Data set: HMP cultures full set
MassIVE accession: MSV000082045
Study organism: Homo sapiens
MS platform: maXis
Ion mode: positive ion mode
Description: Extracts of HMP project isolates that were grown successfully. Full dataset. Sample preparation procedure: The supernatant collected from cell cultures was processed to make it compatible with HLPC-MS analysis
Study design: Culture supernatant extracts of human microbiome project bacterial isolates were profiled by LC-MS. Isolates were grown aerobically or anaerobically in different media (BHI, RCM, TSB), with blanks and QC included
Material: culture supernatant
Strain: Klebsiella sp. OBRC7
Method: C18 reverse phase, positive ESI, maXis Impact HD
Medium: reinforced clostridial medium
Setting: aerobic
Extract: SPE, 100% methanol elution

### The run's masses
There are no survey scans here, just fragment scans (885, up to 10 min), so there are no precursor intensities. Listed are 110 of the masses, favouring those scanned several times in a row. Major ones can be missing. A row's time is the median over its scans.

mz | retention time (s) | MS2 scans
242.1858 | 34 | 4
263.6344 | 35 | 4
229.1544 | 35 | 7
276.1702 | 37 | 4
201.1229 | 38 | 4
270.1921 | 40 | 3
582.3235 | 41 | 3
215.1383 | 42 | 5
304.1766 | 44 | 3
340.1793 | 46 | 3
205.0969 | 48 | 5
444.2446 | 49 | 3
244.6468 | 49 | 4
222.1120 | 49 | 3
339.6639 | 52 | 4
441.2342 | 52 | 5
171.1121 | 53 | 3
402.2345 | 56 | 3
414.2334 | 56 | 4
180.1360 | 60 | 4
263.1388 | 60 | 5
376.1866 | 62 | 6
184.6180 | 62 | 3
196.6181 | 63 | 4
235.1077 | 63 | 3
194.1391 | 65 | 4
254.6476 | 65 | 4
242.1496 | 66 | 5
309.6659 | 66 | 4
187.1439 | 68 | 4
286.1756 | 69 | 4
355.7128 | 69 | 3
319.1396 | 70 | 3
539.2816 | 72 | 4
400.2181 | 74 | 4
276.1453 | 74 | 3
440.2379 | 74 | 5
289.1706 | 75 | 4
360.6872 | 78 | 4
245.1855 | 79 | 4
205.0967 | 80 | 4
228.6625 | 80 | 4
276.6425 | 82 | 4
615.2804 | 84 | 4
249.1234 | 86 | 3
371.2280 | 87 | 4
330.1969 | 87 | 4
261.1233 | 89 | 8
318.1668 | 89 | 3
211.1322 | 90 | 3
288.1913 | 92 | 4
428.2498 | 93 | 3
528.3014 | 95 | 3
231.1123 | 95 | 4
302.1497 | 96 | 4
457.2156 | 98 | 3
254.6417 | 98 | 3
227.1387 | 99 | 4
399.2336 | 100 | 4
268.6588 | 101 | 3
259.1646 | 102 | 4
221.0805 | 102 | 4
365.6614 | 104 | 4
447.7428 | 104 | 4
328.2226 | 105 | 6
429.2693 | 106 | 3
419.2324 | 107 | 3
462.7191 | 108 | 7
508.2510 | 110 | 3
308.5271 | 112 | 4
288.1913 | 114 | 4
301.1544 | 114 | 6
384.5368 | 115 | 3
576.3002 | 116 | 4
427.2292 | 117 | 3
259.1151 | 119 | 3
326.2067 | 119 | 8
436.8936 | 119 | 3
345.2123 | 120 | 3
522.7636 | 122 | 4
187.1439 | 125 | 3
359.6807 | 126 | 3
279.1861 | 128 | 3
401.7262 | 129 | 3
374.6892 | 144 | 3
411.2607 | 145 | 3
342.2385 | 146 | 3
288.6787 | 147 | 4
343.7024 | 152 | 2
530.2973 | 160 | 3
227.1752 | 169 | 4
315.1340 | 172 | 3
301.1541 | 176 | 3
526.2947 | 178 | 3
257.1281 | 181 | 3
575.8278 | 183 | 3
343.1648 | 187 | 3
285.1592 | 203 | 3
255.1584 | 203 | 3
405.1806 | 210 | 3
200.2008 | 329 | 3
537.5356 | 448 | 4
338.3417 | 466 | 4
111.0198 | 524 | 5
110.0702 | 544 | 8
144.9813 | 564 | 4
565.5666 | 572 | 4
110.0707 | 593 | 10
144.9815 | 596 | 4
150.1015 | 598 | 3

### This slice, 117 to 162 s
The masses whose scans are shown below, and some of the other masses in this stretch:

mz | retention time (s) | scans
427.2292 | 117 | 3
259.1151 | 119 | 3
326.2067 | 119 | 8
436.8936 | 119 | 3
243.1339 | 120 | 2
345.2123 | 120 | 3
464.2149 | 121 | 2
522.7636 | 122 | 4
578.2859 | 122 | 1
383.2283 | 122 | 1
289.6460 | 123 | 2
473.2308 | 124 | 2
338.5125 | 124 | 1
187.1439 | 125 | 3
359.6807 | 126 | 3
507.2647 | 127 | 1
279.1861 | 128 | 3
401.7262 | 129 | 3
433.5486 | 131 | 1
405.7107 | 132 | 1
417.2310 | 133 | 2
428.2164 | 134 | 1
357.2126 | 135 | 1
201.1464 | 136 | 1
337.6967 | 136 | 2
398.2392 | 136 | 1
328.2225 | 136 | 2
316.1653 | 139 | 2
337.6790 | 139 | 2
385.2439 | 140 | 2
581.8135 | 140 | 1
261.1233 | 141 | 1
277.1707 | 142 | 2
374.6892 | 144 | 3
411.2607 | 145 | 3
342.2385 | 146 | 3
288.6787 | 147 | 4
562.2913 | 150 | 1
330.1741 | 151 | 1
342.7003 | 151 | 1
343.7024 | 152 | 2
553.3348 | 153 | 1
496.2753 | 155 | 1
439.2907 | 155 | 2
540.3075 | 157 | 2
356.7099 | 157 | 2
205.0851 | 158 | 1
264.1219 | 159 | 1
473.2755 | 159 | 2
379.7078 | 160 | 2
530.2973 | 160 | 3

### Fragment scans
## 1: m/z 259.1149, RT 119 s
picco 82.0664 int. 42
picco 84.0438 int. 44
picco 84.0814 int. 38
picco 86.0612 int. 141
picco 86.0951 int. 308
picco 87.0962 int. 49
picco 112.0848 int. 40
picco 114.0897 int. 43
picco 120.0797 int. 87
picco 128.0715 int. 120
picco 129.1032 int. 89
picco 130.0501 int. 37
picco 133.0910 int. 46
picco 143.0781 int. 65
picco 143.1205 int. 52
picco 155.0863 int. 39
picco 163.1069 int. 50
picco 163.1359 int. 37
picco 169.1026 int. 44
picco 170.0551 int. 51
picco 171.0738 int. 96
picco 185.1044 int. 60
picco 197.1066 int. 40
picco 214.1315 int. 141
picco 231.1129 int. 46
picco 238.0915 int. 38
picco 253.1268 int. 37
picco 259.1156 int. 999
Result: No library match. No confident formula. Fragments with one fitting formula: 163.1069 C6H15N2O3+, 155.0863 C12H11+, 86.0951 C5H12N+, 84.0438 C4H6NO+. Often a marker: 86.0951 (leucine or isoleucine immonium); isomers are possible.

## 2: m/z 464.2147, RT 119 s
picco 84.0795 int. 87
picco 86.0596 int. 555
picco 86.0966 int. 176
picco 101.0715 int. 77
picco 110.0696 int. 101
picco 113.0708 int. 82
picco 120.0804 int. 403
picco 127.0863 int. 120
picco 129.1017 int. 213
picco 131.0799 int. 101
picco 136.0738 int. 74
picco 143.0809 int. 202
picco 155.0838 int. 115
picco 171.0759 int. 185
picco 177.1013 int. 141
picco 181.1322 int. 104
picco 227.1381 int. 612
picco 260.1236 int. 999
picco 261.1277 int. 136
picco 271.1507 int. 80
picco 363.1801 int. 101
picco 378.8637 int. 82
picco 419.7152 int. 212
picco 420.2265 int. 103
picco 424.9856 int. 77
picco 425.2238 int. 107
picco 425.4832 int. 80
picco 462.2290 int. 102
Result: Ion C21H30N5O7+, likely [M+H]+ of C21H29N5O7; structure open. Estimated probability 0.90.
Fragment ions: 84.0795 C5H10N+; 86.0596 C4H8NO+; 86.0966 C5H12N+; 101.0715 C4H9N2O+; 113.0708 C5H9N2O+; 127.0863 C6H11N2O+; 143.0809 C6H11N2O2+; 171.0759 C7H11N2O3+; 177.1013 C10H13N2O+; 181.1322 C10H17N2O+; 227.1381 C11H19N2O3+; 260.1236 C10H18N3O5+; 271.1507 C9H23N2O7+
Chance of each structure for C21H29N5O7 [M+H]+: 0.18 CC(NC(=O)CNC(=O)C1CC(O)CN1C(=O)C(Cc1ccccc1)NC(=O)CN)C(=O)O (in silico); 0.82 something else

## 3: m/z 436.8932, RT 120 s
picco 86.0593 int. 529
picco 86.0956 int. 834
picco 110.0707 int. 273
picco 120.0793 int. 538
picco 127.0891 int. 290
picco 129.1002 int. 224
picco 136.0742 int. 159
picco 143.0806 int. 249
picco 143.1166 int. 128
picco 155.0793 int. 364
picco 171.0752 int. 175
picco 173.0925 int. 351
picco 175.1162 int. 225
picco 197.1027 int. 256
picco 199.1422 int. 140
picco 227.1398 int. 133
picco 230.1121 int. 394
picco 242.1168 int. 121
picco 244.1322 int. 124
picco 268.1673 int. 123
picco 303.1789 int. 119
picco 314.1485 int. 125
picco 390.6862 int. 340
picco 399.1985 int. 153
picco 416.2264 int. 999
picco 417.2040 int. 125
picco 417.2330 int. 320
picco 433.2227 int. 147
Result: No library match. No confident formula. Fragments with one fitting formula: 143.0806 C6H11N2O2+, 86.0956 C5H12N+, 86.0593 C4H8NO+. Often a marker: 86.0956 (leucine or isoleucine immonium); isomers are possible.

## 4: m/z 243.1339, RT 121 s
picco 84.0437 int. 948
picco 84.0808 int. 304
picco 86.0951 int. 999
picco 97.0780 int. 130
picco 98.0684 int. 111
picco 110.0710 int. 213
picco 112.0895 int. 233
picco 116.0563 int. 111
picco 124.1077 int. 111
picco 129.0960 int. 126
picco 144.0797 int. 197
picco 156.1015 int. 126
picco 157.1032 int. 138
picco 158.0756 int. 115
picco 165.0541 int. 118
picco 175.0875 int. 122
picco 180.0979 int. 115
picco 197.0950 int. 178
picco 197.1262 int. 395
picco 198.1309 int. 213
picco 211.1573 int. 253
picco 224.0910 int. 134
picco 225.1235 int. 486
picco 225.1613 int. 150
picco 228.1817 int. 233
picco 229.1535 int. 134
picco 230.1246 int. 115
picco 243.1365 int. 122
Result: Ion C11H19N2O4+, likely [M+H]+ of C11H18N2O4; structure open.

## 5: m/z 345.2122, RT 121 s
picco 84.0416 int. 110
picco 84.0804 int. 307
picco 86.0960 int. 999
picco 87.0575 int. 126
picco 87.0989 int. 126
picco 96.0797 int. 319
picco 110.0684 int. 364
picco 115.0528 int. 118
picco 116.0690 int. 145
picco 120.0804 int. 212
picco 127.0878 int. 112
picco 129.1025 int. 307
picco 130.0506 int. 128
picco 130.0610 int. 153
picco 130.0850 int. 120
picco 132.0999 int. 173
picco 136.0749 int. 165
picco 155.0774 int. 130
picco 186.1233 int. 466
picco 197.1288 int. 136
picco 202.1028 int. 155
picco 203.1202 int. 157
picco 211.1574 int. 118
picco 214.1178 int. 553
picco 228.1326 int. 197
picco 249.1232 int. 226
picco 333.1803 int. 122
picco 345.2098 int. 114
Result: Ion C15H29N4O5+, likely [M+H]+ of C15H28N4O5; structure open. A better scan would help confirm this. Estimated probability 0.91.
Fragment ions: 84.0804 C5H10N+; 86.0960 C5H12N+; 96.0797 C6H10N+; 115.0528 C9H7+; 130.0506 C5H8NO3+; 130.0610 C4H8N3O2+; 130.0850 C6H12NO2+; 136.0749 C8H10NO+; 186.1233 C8H16N3O2+; 197.1288 C10H17N2O2+; 214.1178 C9H16N3O3+; 228.1326 C10H18N3O3+; 249.1232 C13H17N2O3+; 345.2098 precursor

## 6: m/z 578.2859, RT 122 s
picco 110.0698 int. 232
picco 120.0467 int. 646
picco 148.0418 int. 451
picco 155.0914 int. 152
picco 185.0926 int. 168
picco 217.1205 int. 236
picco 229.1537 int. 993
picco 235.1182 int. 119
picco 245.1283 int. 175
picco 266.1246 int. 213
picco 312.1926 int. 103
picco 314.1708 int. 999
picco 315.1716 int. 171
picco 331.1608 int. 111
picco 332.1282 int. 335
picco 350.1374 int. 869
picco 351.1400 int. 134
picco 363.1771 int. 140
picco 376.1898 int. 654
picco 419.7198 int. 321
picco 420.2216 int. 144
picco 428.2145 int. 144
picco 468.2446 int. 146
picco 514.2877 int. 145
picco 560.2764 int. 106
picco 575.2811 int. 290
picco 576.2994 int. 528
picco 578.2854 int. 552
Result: Ion C24H44N5O9S+, likely [M+H]+ of C24H43N5O9S; structure open. Estimated probability 0.84.
Fragment ions: 110.0698 C5H8N3+; 120.0467 C4H10NOS+; 148.0418 C5H10NO2S+; 155.0914 C6H11N4O+; 185.0926 C8H13N2O3+; 229.1537 C11H21N2O3+; 245.1283 C14H17N2O2+; 314.1708 C14H24N3O5+; 331.1608 C13H23N4O6+; 350.1374 C13H24N3O6S+; 376.1898 C16H30N3O5S+; 560.2764 C24H42N5O8S+ loss of H2O; 578.2854 precursor
Chance of each structure for C24H43N5O9S [M+H]+: 0.07 CC(C)CC(NC(=O)C1CCCN1C(=O)C(CCS(C)=O)NC(=O)C(NC(=O)C(N)C(C)O)C(C)O)C(=O)O (in silico); 0.03 CCC(C)C(NC(=O)C1CCCN1C(=O)C(CCS(C)=O)NC(=O)C(NC(=O)C(N)C(C)O)C(C)O)C(=O)O (in silico); 0.90 something else

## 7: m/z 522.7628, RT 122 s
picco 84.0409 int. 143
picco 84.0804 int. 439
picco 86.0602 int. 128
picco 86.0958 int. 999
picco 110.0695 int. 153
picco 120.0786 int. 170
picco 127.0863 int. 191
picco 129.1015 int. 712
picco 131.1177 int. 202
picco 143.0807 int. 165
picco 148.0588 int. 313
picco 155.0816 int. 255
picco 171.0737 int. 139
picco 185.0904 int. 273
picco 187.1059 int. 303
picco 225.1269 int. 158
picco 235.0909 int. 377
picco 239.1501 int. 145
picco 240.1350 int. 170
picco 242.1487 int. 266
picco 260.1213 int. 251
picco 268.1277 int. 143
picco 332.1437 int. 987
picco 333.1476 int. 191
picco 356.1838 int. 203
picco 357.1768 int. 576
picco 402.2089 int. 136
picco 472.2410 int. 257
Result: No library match. No confident formula. Fragments with one fitting formula: 143.0807 C6H11N2O2+, 86.0958 C5H12N+, 86.0602 C4H8NO+, 84.0804 C5H10N+. Often a marker: 86.0958 (leucine or isoleucine immonium), 84.0804 (lysine or pipecolate immonium); isomers are possible.

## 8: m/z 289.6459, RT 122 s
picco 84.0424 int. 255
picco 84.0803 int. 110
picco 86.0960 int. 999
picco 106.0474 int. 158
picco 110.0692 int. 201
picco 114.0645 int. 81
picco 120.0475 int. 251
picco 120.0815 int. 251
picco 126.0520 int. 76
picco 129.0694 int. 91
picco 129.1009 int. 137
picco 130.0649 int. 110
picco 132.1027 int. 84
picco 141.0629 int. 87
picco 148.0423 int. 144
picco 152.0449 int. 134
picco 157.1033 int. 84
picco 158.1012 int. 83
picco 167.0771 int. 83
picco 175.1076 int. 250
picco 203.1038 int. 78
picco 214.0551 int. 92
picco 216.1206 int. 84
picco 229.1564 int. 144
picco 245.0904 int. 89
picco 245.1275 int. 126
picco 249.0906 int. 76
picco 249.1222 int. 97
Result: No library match. No confident formula. Fragments with one fitting formula: 86.0960 C5H12N+, 84.0803 C5H10N+. Often a marker: 86.0960 (leucine or isoleucine immonium); isomers are possible.

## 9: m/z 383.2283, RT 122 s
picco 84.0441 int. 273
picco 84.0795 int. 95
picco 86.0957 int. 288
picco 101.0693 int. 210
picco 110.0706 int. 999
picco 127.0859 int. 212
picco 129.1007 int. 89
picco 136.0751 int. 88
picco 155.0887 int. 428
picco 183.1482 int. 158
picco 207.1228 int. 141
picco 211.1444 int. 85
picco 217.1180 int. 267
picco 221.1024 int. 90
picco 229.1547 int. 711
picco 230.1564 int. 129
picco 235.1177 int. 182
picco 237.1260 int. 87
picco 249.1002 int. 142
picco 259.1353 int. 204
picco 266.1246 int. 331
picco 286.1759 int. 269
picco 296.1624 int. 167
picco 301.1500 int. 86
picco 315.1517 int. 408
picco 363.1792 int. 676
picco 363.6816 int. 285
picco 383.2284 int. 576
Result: Ion C18H31N4O5+, likely [M+H]+ of C18H30N4O5; structure open. A better scan would help confirm this. Estimated probability 0.92.
Fragment ions: 84.0441 C4H6NO+; 84.0795 C5H10N+; 86.0957 C5H12N+; 110.0706 C5H8N3+; 127.0859 C6H11N2O+; 136.0751 C8H10NO+; 183.1482 C10H19N2O+; 211.1444 C11H19N2O2+; 217.1180 C9H17N2O4+; 221.1024 C10H13N4O2+; 229.1547 C11H21N2O3+; 235.1177 C11H15N4O2+; 249.1002 C13H15NO4+•; 266.1246 C13H18N2O4+•; 286.1759 C13H24N3O4+ loss of C5H7NO; 301.1500 C12H21N4O5+ loss of C6H10; 383.2284 precursor
Chance of each structure for C18H30N4O5 [M+H]+: 0.07 CC(C)CC(NC(=O)C1CCCN1C(=O)CNC(=O)C1CCCN1)C(=O)O (in silico); 0.07 CCC(C)C(NC(=O)C1CCCN1C(=O)CNC(=O)C1CCCN1)C(=O)O (in silico); 0.86 something else

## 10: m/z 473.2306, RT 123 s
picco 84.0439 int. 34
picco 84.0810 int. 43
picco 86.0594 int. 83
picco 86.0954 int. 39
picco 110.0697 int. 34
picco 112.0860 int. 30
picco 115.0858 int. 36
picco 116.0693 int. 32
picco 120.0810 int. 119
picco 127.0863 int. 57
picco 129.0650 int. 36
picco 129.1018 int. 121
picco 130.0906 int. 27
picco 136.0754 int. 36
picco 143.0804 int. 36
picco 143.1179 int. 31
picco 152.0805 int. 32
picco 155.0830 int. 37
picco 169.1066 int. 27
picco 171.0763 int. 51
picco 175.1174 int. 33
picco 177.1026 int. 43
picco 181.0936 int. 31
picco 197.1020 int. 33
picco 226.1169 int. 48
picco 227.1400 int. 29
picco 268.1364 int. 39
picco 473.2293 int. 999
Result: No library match. No confident formula. Fragments with one fitting formula: 129.0650 C5H9N2O2+, 116.0693 C5H10NO2+, 115.0858 C5H11N2O+, 86.0954 C5H12N+, 86.0594 C4H8NO+, 84.0810 C5H10N+, 84.0439 C4H6NO+. Often a marker: 86.0954 (leucine or isoleucine immonium), 84.0810 (lysine or pipecolate immonium), 84.0439 (glutamate or glutamine fragment); isomers are possible.

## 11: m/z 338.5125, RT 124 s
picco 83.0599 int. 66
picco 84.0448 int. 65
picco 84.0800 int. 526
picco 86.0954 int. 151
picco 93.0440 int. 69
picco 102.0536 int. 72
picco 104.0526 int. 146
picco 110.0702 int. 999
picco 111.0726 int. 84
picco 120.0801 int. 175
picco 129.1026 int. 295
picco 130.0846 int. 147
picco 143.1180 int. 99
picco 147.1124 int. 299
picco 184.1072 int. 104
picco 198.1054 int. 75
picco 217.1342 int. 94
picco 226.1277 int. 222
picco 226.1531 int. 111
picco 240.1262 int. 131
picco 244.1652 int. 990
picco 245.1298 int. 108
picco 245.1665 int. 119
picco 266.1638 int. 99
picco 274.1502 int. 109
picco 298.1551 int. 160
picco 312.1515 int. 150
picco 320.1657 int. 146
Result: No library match. No confident formula. Fragments with one fitting formula: 102.0536 C4H8NO2+, 93.0440 C5H5N2+, 86.0954 C5H12N+, 84.0800 C5H10N+, 84.0448 C4H6NO+, 83.0599 C4H7N2+. Often a marker: 86.0954 (leucine or isoleucine immonium), 84.0800 (lysine or pipecolate immonium); isomers are possible.

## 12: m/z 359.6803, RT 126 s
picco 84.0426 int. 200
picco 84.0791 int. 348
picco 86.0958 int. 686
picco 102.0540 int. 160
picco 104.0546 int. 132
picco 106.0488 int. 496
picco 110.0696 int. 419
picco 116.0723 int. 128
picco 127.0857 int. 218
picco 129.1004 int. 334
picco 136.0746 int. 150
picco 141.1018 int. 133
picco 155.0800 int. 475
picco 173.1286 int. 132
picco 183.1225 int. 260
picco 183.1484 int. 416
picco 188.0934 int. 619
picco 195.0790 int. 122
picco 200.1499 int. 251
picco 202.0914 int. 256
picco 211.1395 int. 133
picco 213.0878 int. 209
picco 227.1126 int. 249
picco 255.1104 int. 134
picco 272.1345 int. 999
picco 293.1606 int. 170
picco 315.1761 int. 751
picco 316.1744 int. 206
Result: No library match. No confident formula. Fragments with one fitting formula: 106.0488 C3H8NO3+, 102.0540 C4H8NO2+, 86.0958 C5H12N+. Often a marker: 86.0958 (leucine or isoleucine immonium); isomers are possible.

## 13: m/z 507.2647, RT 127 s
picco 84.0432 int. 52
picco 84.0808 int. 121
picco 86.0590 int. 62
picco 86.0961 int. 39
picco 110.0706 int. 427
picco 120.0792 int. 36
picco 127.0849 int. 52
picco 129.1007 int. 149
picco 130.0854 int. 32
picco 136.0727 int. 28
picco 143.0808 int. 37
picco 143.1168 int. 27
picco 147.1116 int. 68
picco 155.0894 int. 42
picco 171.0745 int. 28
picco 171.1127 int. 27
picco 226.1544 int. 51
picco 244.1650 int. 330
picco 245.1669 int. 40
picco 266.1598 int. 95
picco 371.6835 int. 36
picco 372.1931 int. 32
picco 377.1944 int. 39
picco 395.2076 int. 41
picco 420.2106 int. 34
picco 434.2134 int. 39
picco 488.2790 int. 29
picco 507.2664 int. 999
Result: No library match. No confident formula. Fragments with one fitting formula: 147.1116 C6H15N2O2+, 143.0808 C6H11N2O2+, 86.0961 C5H12N+, 86.0590 C4H8NO+, 84.0808 C5H10N+. Often a marker: 84.0808 (lysine or pipecolate immonium); isomers are possible.

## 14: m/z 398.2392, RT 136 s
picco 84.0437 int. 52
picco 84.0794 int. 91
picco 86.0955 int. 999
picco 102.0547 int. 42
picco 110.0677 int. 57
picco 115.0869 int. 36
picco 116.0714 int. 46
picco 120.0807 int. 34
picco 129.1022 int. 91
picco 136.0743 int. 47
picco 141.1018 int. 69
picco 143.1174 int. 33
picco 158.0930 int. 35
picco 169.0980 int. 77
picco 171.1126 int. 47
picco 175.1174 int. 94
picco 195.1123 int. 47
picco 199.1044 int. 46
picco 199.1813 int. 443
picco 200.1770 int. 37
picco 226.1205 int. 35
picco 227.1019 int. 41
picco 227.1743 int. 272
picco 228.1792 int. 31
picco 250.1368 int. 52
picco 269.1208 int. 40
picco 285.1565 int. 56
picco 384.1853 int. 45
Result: Ion formula C18H32N5O5+; adduct and structure open. This ion alone may not settle the call. Estimated probability 0.95.
Fragment ions: 84.0437 C4H6NO+; 84.0794 C5H10N+; 86.0955 C5H12N+; 102.0547 C4H8NO2+; 116.0714 C5H10NO2+; 136.0743 C8H10NO+; 141.1018 C7H13N2O+; 171.1126 C8H15N2O2+; 175.1174 C6H15N4O2+; 195.1123 C10H15N2O2+; 199.1044 C4H15N4O5+; 199.1813 C11H23N2O+; 227.1019 C10H15N2O4+; 227.1743 C12H23N2O2+

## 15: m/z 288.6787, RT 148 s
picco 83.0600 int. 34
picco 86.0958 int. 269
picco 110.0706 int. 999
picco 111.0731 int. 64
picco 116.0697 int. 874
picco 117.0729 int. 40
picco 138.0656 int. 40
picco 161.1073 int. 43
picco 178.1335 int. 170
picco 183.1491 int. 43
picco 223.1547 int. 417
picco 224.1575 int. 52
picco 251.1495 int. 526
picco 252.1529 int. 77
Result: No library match. No confident formula. Fragments with one fitting formula: 86.0958 C5H12N+. Often a marker: 86.0958 (leucine or isoleucine immonium); isomers are possible.

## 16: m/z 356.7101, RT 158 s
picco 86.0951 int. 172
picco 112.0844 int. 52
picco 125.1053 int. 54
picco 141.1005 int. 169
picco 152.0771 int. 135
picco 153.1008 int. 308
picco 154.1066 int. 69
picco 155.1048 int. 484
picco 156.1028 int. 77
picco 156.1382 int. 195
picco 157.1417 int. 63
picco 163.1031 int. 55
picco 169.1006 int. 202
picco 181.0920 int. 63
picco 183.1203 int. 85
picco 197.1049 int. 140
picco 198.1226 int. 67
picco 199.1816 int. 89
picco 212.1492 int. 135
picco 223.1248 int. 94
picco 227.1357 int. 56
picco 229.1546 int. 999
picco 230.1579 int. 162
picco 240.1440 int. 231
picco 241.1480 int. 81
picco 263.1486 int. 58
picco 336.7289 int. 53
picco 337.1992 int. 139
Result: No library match. No confident formula. Fragments with one fitting formula: 86.0951 C5H12N+. Often a marker: 86.0951 (leucine or isoleucine immonium); isomers are possible.

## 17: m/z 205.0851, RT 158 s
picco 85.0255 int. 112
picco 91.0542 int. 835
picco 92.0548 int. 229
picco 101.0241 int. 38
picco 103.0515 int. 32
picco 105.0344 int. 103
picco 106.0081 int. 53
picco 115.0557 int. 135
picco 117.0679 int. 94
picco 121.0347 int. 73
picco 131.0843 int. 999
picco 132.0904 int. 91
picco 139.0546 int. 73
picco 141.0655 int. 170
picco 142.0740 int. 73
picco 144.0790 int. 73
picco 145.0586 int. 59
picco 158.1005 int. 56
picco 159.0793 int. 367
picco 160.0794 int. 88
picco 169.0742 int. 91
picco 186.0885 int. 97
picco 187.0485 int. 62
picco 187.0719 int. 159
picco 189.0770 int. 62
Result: Ion C12H13O3+, likely [M+H]+ of C12H12O3; structure open. Estimated probability 0.73.
Fragment ions: 91.0542 C7H7+; 105.0344 C7H5O+; 131.0843 C10H11+ loss of C2H2O3; 139.0546 C11H7+; 159.0793 C11H11O+ loss of CH2O2

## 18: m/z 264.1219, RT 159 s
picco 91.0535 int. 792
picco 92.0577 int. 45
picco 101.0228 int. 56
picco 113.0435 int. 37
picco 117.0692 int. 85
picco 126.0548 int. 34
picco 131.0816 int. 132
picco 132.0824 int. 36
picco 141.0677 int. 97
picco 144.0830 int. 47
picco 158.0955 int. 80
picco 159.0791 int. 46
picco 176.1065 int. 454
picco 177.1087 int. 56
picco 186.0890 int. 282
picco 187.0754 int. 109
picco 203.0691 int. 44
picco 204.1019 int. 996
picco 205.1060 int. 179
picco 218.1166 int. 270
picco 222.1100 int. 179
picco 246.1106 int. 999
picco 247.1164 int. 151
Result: [M+H]+ of C14H17NO4, probably 5-acetamido-4-oxo-6-phenylhexanoic acid, CC(=O)NC(Cc1ccccc1)C(=O)CCC(=O)O. Estimated probability 0.71.
Fragment ions: 91.0535 C7H7+ benzyl/tropylium; 101.0228 C4H5O3+ from *C(=O)CCC(=O)O; 117.0692 C9H9+; 158.0955 C11H12N+; 159.0791 C11H11O+; 176.1065 C11H14NO+ loss of C3H4O3; 187.0754 C12H11O2+ loss of C2H7NO2; 203.0691 C12H11O3+ loss of C2H7NO; 204.1019 C12H14NO2+ from *CC(=O)C(Cc1ccccc1)NC(C)=O; 218.1166 C13H16NO2+ loss of CH2O2; 246.1106 C14H16NO3+ loss of H2O
Chance of each structure for C14H17NO4 [M+H]+: 0.71 5-acetamido-4-oxo-6-phenylhexanoic acid, CC(=O)NC(Cc1ccccc1)C(=O)CCC(=O)O; 0.29 something else

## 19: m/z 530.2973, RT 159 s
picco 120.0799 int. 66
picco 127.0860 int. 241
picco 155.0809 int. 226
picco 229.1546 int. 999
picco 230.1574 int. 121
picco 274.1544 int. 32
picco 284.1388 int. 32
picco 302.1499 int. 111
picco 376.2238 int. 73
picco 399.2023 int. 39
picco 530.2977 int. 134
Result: Ion C27H40N5O6+, likely [M+H]+ of C27H39N5O6; structure open. Estimated probability 0.99.
Fragment ions: 127.0860 C6H11N2O+; 155.0809 C7H11N2O2+; 229.1546 C11H21N2O3+; 302.1499 C16H20N3O3+; 530.2977 precursor
Chance of each structure for C27H39N5O6 [M+H]+: 0.49 CCC(C)C(NC(=O)C1CCCN1C(=O)C(Cc1ccccc1)NC(=O)C1CCCN1C(=O)CN)C(=O)O; 0.21 CC(C)CC(NC(=O)C1CCCN1C(=O)C(Cc1ccccc1)NC(=O)C1CCCN1C(=O)CN)C(=O)O; 0.30 something else

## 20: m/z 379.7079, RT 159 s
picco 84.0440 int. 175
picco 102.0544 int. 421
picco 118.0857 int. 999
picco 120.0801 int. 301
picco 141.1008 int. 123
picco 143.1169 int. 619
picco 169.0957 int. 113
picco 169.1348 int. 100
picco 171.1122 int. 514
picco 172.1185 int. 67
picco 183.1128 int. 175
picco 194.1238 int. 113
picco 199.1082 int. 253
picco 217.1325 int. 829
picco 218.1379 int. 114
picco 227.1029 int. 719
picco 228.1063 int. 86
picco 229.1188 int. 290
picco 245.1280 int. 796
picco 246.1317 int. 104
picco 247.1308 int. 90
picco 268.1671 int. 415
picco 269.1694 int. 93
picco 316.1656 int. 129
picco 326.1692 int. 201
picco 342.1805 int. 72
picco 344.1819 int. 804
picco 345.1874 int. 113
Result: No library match. No confident formula. Fragments with one fitting formula: 118.0857 C5H12NO2+, 102.0544 C4H8NO2+, 84.0440 C4H6NO+. Often a marker: 84.0440 (glutamate or glutamine fragment); isomers are possible.

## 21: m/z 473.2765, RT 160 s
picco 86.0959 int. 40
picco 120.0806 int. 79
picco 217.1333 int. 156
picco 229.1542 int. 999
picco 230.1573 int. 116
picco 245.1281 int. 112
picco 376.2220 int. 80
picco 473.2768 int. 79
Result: Ion C25H37N4O5+, likely [M+H]+ of C25H36N4O5; structure open. Estimated probability 1.00. Class: Polypeptides.
Fragment ions: 86.0959 C5H12N+; 217.1333 C13H17N2O+; 229.1542 C11H21N2O3+; 245.1281 C14H17N2O2+; 376.2220 C20H30N3O4+ loss of C5H7NO; 473.2768 precursor
Chance of each structure for C25H36N4O5 [M+H]+: 0.19 CCC(C)C(NC(=O)C1CCCN1C(=O)C(Cc1ccccc1)NC(=O)C1CCCN1)C(=O)O (in silico); 0.03 CC(C)CC(NC(=O)C1CCCN1C(=O)C(Cc1ccccc1)NC(=O)C1CCCN1)C(=O)O (in silico); 0.78 something else

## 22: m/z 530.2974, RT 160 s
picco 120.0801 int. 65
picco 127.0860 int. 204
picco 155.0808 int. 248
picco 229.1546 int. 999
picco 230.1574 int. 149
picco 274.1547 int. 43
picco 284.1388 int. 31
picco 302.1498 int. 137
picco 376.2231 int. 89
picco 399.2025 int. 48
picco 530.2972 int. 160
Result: Ion C27H40N5O6+, likely [M+H]+ of C27H39N5O6; structure open. Estimated probability 0.98.
Fragment ions: 127.0860 C6H11N2O+; 155.0808 C7H11N2O2+; 229.1546 C11H21N2O3+; 274.1547 C15H20N3O2+; 302.1498 C16H20N3O3+; 530.2972 precursor
Chance of each structure for C27H39N5O6 [M+H]+: 0.49 CCC(C)C(NC(=O)C1CCCN1C(=O)C(Cc1ccccc1)NC(=O)C1CCCN1C(=O)CN)C(=O)O; 0.21 CC(C)CC(NC(=O)C1CCCN1C(=O)C(Cc1ccccc1)NC(=O)C1CCCN1C(=O)CN)C(=O)O; 0.30 something else

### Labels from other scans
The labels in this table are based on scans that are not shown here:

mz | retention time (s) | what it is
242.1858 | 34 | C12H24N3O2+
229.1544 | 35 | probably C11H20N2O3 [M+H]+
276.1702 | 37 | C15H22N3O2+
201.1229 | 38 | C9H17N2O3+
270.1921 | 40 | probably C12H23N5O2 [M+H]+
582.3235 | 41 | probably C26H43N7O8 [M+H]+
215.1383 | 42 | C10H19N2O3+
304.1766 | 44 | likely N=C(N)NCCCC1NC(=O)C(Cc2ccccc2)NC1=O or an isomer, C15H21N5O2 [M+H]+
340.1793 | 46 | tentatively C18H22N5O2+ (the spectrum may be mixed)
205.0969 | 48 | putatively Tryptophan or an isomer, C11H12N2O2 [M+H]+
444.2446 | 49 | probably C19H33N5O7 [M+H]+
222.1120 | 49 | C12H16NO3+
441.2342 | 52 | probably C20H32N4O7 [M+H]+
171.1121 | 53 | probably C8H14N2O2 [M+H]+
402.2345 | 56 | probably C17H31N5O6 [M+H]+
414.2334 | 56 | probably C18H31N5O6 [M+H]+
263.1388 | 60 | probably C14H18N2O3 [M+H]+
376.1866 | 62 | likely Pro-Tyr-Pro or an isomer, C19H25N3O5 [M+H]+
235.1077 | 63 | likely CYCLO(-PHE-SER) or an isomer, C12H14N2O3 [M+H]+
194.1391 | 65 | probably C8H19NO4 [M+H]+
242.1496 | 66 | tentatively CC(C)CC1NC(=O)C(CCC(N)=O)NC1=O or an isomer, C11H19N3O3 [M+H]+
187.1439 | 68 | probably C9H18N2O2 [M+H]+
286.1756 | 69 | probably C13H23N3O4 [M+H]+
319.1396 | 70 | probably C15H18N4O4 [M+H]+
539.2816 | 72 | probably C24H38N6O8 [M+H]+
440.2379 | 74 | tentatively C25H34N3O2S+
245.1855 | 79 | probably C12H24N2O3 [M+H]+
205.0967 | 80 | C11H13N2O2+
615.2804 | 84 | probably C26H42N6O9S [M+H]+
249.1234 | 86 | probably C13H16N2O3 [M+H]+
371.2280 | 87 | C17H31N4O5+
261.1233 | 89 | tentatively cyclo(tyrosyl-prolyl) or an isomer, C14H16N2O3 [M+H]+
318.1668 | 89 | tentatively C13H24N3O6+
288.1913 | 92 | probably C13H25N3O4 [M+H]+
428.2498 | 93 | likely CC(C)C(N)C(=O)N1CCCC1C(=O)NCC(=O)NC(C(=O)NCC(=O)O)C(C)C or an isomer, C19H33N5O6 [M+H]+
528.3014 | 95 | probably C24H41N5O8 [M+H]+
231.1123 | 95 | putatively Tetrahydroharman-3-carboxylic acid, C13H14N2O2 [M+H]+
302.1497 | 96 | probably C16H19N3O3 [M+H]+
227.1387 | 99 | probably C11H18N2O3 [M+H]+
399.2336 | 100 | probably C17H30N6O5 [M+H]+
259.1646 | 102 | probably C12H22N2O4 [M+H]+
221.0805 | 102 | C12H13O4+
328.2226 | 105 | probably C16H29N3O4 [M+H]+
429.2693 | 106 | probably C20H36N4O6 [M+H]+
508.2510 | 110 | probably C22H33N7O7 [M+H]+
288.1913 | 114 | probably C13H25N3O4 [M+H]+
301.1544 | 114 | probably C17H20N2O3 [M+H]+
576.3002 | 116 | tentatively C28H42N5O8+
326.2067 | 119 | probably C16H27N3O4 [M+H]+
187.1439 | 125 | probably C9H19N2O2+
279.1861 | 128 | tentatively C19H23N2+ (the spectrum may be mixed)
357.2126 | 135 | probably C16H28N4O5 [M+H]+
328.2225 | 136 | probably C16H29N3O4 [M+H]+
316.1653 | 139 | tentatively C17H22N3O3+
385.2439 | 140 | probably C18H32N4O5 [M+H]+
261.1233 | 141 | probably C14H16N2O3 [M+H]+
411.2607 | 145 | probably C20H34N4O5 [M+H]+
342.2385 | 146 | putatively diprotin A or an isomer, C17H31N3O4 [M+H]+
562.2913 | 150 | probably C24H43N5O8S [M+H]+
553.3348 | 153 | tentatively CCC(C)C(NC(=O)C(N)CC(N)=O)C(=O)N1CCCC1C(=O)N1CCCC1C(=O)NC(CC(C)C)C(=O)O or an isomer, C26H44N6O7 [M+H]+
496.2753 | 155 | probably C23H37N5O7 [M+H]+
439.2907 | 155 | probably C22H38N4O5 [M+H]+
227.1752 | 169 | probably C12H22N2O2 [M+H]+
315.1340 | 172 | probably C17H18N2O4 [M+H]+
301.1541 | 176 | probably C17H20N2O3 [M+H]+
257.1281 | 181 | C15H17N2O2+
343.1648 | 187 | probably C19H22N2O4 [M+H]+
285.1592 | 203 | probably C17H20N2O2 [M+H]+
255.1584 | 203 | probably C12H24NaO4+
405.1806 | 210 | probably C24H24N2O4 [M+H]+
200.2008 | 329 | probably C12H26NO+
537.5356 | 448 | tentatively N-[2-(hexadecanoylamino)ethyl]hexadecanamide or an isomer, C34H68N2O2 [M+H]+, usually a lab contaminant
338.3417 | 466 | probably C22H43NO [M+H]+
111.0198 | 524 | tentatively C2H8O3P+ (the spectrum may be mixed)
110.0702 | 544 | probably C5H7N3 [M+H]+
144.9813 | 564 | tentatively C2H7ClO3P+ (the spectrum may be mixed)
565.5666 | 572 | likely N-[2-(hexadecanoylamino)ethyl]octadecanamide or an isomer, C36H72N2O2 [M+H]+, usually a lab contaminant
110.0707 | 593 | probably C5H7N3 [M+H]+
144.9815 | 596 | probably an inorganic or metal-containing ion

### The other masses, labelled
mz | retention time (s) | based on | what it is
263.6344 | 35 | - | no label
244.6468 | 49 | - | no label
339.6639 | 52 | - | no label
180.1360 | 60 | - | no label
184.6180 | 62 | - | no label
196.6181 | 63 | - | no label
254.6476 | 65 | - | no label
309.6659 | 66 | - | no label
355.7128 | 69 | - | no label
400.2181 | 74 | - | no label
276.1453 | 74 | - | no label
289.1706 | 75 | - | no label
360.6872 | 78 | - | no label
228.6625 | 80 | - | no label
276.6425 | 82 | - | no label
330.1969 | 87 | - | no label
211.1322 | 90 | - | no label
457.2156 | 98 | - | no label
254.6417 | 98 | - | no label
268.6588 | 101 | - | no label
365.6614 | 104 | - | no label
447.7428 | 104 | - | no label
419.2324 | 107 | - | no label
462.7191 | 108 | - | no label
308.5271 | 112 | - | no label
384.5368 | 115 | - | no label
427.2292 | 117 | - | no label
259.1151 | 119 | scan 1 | no label
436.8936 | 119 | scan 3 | no label
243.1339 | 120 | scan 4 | probably C11H18N2O4 [M+H]+
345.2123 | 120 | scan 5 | probably C15H28N4O5 [M+H]+
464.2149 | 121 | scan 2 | probably C21H29N5O7 [M+H]+
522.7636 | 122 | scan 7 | no label
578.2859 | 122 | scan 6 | probably C24H43N5O9S [M+H]+
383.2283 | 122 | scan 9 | probably C18H30N4O5 [M+H]+
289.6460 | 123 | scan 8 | no label
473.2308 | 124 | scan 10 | no label
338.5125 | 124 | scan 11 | no label
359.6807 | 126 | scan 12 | no label
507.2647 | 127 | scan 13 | no label
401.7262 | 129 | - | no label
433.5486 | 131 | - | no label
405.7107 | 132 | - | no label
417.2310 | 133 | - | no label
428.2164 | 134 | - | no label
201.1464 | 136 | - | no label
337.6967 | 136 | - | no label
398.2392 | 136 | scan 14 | probably C18H32N5O5+
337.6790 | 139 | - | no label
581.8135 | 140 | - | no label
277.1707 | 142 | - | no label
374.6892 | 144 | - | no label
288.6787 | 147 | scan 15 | no label
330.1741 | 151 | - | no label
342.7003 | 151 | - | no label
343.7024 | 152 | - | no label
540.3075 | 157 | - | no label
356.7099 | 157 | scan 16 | no label
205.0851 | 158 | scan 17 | probably C12H12O3 [M+H]+
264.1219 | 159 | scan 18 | likely 5-acetamido-4-oxo-6-phenylhexanoic acid, C14H17NO4 [M+H]+
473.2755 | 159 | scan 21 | probably C25H36N4O5 [M+H]+
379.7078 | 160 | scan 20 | no label
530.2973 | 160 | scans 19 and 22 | probably C27H39N5O6 [M+H]+
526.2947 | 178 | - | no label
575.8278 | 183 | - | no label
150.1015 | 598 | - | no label